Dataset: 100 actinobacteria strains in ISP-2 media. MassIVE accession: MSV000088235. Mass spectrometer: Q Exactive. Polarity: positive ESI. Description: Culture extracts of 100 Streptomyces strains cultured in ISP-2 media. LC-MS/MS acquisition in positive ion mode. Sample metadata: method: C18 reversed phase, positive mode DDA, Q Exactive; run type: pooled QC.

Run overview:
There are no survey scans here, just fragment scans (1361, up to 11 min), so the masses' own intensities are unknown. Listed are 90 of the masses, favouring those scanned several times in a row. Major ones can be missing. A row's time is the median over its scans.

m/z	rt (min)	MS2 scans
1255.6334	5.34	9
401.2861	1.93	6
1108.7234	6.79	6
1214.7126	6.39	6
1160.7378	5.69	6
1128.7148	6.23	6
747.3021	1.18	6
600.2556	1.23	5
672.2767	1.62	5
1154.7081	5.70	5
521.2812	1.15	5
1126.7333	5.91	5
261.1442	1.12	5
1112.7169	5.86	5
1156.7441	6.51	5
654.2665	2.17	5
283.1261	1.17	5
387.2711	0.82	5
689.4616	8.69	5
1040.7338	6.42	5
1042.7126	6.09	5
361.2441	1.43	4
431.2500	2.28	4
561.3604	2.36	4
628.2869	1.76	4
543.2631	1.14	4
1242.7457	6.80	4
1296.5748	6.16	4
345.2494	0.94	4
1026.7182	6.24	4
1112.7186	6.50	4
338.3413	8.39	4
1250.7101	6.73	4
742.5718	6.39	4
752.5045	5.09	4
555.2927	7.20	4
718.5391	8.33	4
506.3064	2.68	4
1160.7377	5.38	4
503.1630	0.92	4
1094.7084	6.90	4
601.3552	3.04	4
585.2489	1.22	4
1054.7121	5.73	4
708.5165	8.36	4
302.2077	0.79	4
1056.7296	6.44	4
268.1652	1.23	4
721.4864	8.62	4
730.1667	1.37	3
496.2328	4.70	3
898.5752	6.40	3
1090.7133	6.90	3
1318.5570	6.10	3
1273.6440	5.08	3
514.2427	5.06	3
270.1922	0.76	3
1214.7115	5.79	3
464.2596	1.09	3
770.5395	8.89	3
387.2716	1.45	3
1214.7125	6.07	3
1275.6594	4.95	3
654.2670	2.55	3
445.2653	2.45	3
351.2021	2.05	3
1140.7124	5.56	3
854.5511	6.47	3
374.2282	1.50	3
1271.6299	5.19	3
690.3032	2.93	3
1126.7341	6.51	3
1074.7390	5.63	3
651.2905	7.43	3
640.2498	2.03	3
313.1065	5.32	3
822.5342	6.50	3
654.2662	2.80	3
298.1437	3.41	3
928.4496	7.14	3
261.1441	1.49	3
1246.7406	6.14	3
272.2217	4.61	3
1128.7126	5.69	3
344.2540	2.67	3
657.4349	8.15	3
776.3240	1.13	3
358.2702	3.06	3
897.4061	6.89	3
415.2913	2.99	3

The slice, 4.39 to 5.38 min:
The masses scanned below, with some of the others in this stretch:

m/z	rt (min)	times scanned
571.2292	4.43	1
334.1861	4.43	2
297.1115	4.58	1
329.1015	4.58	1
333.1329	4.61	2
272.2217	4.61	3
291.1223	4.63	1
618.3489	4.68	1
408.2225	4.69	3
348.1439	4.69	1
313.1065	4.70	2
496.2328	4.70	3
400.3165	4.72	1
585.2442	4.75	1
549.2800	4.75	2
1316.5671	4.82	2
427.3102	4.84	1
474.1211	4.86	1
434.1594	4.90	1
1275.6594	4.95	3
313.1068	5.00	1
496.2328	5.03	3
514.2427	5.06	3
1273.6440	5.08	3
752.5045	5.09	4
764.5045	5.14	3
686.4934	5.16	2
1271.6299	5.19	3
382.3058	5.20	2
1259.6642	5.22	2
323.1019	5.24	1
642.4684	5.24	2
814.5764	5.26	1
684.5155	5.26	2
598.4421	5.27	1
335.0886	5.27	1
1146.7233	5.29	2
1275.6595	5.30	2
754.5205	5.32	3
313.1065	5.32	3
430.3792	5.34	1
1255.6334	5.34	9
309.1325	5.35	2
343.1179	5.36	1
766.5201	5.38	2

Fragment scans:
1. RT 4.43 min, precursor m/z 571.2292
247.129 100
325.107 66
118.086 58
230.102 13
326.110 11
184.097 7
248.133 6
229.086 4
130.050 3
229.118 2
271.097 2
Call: Candidate ion formulas, none certain: C29H35N2O10+ 0.10. Fragments with one fitting formula: 118.086 C5H12NO2+.

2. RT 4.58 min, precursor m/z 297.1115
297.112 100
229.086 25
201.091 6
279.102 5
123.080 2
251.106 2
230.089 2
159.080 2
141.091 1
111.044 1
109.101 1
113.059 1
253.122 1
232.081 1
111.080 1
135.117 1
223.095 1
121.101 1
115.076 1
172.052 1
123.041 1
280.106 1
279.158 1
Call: Likely formula C18H16O4 ([M+H]+, ion C18H17O4+).
Fragment ions:
- m/z 123.080 C8H11O+
- m/z 159.080 C11H11O+
- m/z 201.091 C13H13O2+ loss of C5H4O2
- m/z 229.086 C14H13O3+ loss of C4H4O
- m/z 251.106 C17H15O2+ loss of CH2O2
- m/z 279.102 C18H15O3+ loss of H2O
- m/z 297.112 C18H17O4+ (precursor)

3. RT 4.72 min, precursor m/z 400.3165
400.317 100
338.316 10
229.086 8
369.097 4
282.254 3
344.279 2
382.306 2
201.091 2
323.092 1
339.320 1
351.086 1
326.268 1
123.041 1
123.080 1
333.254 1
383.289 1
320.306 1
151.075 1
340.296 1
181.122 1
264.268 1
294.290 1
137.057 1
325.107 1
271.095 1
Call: Tentative composition C21H42N3O4+.
Fragment ions:
- m/z 123.080 C8H11O+
- m/z 151.075 C9H11O2+
- m/z 181.122 C11H17O2+
- m/z 201.091 C13H13O2+
- m/z 264.268 C18H34N+
- m/z 282.254 C16H32N3O+
- m/z 294.290 C18H36N3+
- m/z 320.306 C20H38N3+ loss of CH4O4
- m/z 326.268 C19H36NO3+ loss of C2H6N2O
- m/z 333.254 C20H33N2O2+
- m/z 338.316 C20H40N3O+ loss of CH2O3
- m/z 340.296 C19H38N3O2+ loss of C2H4O2
- m/z 344.279 C19H38NO4+ loss of C2H4N2
- m/z 382.306 C21H40N3O3+ loss of H2O
- m/z 383.289 C21H39N2O4+ loss of NH3
- m/z 400.317 C21H42N3O4+ (precursor)

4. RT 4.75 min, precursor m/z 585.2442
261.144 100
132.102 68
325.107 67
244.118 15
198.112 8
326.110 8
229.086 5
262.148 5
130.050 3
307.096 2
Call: Candidate ion formulas, none certain: C31H41N2O5S2+ 0.30; C30H37N2O10+ 0.20. Fragments with one fitting formula: 132.102 C6H14NO2+.

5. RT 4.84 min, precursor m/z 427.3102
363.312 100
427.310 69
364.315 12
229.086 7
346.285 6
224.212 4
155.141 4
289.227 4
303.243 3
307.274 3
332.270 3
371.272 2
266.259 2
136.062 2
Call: Candidate ion formulas, none certain: C22H43N4O2S+ 0.37.

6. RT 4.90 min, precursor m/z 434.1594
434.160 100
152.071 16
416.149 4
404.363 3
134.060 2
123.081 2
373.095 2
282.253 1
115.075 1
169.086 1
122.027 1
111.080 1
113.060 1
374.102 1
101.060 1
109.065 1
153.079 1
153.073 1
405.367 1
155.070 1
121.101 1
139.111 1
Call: Candidate ion formulas, none certain: C25H24NO6+ 0.79; C17H28N3O8S+ 0.17. Under C25H24NO6+: peaks explained: 416.149 C25H22NO5+, 374.102 C22H16NO5+, 169.086 C9H13O3+, 152.071 C8H10NO2+, 134.060 C8H8NO+, 123.081 C8H11O+, 115.075 C6H11O2+, 113.060 C6H9O2+, 111.080 C7H11O+, 109.065 C7H9O+, 101.060 C5H9O2+. Losses from the precursor: H2O to 416.149.

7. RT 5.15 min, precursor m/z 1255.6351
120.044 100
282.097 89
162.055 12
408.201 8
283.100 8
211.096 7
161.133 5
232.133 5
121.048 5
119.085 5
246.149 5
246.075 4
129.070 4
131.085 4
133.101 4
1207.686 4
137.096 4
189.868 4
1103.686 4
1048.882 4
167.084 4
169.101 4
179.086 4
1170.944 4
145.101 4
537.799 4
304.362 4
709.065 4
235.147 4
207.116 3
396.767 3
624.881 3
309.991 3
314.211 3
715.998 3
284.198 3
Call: Fragments with one fitting formula: 161.133 C12H17+, 119.085 C9H11+.

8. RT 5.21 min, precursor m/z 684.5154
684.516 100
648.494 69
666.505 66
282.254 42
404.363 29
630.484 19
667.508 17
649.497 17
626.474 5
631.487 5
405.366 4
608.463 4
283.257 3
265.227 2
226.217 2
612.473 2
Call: Losses from the precursor: H2O to 666.505, 2 H2O to 648.494, 3 H2O to 630.484.

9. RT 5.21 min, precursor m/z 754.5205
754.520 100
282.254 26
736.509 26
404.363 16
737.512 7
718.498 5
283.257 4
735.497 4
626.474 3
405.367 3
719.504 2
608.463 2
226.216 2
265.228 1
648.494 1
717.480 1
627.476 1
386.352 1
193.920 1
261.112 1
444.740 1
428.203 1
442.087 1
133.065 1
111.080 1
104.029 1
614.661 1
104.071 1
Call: Losses from the precursor: H2O to 736.509, 2 H2O to 718.498.

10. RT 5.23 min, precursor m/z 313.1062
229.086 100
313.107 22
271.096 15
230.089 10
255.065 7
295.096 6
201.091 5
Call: Likely formula C18H16O5 ([M+H]+, ion C18H17O5+).
Fragment ions:
- m/z 201.091 C13H13O2+
- m/z 229.086 C14H13O3+ loss of C4H4O2
- m/z 255.065 C15H11O4+ loss of C3H6O
- m/z 271.096 C16H15O4+ loss of C2H2O
- m/z 295.096 C18H15O4+ loss of H2O
- m/z 313.107 C18H17O5+ (precursor)
Possible structures for C18H16O5 [M+H]+ (probability):
- Phaeochromycin C, CCCc1cc(=O)c2c(Cc3cc(O)cc(=O)o3)cccc2o1, p=0.26
- Phaeochromycin A, CCCc1cc(O)c2c(O)cccc2c1-c1cc(O)cc(=O)o1, p=0.25
- 2,6-diacetyl-8,9b-dimethyldibenzofuran-1,3-dione, CC(=O)c1cc(C)cc2c1OC1=CC(=O)C(C(C)=O)C(=O)C12C, p=0.05
- something else, p=0.44

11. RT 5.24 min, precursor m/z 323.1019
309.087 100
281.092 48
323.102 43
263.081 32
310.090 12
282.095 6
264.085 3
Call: Tentatively COC(=O)c1cc2c([nH]c3ccccc32)c(-c2ccc(CO)o2)n1 (C18H14N2O4, [M+H]+).
Fragment ions:
- m/z 263.081 C16H11N2O2+ loss of C2H4O2
- m/z 281.092 C16H13N2O3+ loss of C2H2O
- m/z 309.087 C17H13N2O4+ loss of CH2
- m/z 323.102 C18H15N2O4+ (precursor)
Possible structures for C18H14N2O4 [M+H]+ (probability):
- COC(=O)c1cc2c([nH]c3ccccc32)c(-c2ccc(CO)o2)n1, p=0.63
- something else, p=0.37

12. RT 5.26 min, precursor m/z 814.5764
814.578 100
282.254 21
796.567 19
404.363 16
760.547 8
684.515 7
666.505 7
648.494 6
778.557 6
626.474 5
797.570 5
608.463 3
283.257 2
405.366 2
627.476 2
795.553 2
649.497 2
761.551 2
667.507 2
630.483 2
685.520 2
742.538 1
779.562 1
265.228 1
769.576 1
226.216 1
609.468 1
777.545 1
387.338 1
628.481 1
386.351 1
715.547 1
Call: Losses from the precursor: H2O to 796.567, 2 H2O to 778.557, 3 H2O to 760.547.

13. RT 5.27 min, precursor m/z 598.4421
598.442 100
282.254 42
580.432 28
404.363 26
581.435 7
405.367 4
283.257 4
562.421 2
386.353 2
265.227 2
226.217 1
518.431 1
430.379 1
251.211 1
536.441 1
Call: Likely formula C32H59N3O7 ([M+H]+, ion C32H60N3O7+).
Fragment ions:
- m/z 265.227 C16H29N2O+
- m/z 282.254 C16H32N3O+
- m/z 386.353 C25H44N3+
- m/z 404.363 C25H46N3O+
- m/z 562.421 C32H56N3O5+ loss of 2 H2O
- m/z 580.432 C32H58N3O6+ loss of H2O
- m/z 598.442 C32H60N3O7+ (precursor)

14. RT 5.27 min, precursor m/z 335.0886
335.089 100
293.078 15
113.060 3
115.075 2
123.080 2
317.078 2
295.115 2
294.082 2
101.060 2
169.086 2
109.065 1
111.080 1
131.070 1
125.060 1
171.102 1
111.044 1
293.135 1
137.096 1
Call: Appears at about the same time as scan 10, and the two masses fit one molecule, C18H16O5, as [M+H]+ there and [M+Na]+ here. That would make the ion C18H16NaO5+.
Fragment ions:
- m/z 101.060 C5H9O2+
- m/z 109.065 C7H9O+
- m/z 111.080 C7H11O+
- m/z 113.060 C6H9O2+
- m/z 115.075 C6H11O2+
- m/z 123.080 C8H11O+
- m/z 125.060 C7H9O2+
- m/z 131.070 C6H11O3+
- m/z 293.078 C16H14NaO4+ loss of C2H2O
- m/z 317.078 C18H14NaO4+ loss of H2O
- m/z 335.089 C18H16NaO5+ (precursor)

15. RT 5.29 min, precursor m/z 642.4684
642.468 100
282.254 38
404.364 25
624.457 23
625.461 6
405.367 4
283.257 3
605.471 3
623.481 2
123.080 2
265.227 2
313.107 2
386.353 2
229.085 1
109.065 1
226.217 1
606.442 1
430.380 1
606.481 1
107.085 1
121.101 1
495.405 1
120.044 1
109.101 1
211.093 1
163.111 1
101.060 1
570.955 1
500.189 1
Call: Tentative composition C34H64N3O8+.
Fragment ions:
- m/z 123.080 C8H11O+
- m/z 265.227 C16H29N2O+
- m/z 282.254 C16H32N3O+
- m/z 313.107 C18H17O5+
- m/z 386.353 C25H44N3+
- m/z 404.364 C25H46N3O+
- m/z 624.457 C34H62N3O7+ loss of H2O
- m/z 642.468 C34H64N3O8+ (precursor)

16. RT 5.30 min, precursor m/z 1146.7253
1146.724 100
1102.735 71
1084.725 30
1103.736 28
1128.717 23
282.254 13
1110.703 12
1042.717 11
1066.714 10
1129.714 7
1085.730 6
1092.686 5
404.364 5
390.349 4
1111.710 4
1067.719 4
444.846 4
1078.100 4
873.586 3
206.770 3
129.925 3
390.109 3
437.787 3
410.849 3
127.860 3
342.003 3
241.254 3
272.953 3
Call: Losses from the precursor: H2O to 1128.717, 2 H2O to 1110.703, CO2 to 1102.735.

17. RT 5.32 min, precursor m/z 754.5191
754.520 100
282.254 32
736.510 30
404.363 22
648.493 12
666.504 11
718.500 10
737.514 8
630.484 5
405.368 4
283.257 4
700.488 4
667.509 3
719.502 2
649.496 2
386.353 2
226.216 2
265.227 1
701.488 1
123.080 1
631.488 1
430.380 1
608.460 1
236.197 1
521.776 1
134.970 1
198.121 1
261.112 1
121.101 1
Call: Losses from the precursor: H2O to 736.510, 2 H2O to 718.500, 3 H2O to 700.488.

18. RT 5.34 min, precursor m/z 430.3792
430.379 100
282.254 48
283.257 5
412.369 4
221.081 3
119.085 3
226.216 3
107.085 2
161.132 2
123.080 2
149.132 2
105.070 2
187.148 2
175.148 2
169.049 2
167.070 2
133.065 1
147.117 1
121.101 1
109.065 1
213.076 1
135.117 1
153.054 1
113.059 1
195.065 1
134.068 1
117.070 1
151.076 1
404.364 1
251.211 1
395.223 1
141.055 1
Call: Tentative composition C27H48N3O+.
Fragment ions:
- m/z 107.085 C8H11+
- m/z 119.085 C9H11+
- m/z 123.080 C8H11O+
- m/z 161.132 C12H17+
- m/z 226.216 C14H28NO+
- m/z 282.254 C16H32N3O+
- m/z 412.369 C27H46N3+ loss of H2O
- m/z 430.379 C27H48N3O+ (precursor)

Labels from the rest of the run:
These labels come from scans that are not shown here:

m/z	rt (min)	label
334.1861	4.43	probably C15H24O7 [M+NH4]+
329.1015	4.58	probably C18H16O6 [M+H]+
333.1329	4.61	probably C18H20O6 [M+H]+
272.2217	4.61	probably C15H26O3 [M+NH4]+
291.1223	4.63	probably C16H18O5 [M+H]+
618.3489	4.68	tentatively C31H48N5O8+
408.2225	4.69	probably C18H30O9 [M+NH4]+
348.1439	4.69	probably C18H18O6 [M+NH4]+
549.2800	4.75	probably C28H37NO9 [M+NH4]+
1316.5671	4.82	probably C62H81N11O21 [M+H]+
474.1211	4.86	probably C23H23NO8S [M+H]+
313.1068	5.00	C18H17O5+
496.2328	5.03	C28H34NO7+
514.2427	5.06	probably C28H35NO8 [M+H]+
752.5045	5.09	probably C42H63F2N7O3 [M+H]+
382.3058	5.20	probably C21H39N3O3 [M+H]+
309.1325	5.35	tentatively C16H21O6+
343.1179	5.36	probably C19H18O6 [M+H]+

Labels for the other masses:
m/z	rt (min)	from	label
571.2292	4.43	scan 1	unassigned
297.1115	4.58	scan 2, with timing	probably [M+H-2H2O]+ of the molecule that gives 333.1329 (C18H20O6)
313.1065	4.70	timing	probably [M+H-H2O]+ of the molecule that gives 348.1439 (C18H18O6)
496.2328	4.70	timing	probably [M+H-2H2O]+ of the molecule that gives 549.2800 (C28H37NO9)
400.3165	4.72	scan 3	tentatively C21H42N3O4+
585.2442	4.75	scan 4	unassigned
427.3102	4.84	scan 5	unassigned
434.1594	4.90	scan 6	unassigned
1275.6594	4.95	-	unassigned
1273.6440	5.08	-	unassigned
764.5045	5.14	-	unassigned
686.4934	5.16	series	probably a PEG-type polymer or detergent, one of a series with steps of C2H4O
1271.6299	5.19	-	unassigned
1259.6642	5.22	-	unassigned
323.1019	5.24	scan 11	tentatively COC(=O)c1cc2c([nH]c3ccccc32)c(-c2ccc(CO)o2)n1, C18H14N2O4 [M+H]+
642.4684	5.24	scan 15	tentatively C34H64N3O8+
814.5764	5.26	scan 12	unassigned
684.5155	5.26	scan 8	unassigned
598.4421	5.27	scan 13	probably C32H59N3O7 [M+H]+
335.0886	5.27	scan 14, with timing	probably [M+Na]+ of the molecule that gives 313.1065 (C18H16O5)
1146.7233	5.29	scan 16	unassigned
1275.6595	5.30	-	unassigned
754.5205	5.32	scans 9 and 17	unassigned
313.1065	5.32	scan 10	probably C18H16O5 [M+H]+
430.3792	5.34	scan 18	tentatively C27H48N3O+
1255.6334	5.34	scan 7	unassigned
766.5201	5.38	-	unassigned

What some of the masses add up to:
- At 4.61 min, 2 masses probably come from one molecule, C18H20O6: 333.1329 [M+H]+ and 297.1115 [M+H-2H2O]+.
- At 4.69 min, 2 masses probably come from one molecule, C18H18O6: 348.1439 [M+NH4]+ and 313.1065 [M+H-H2O]+.
- At 4.75 min, 2 masses probably come from one molecule, C28H37NO9: 549.2800 [M+NH4]+ and 496.2328 [M+H-2H2O]+.
- At 5.32 min, 2 masses probably come from one molecule, C18H16O5: 313.1065 [M+H]+ and 335.0886 [M+Na]+.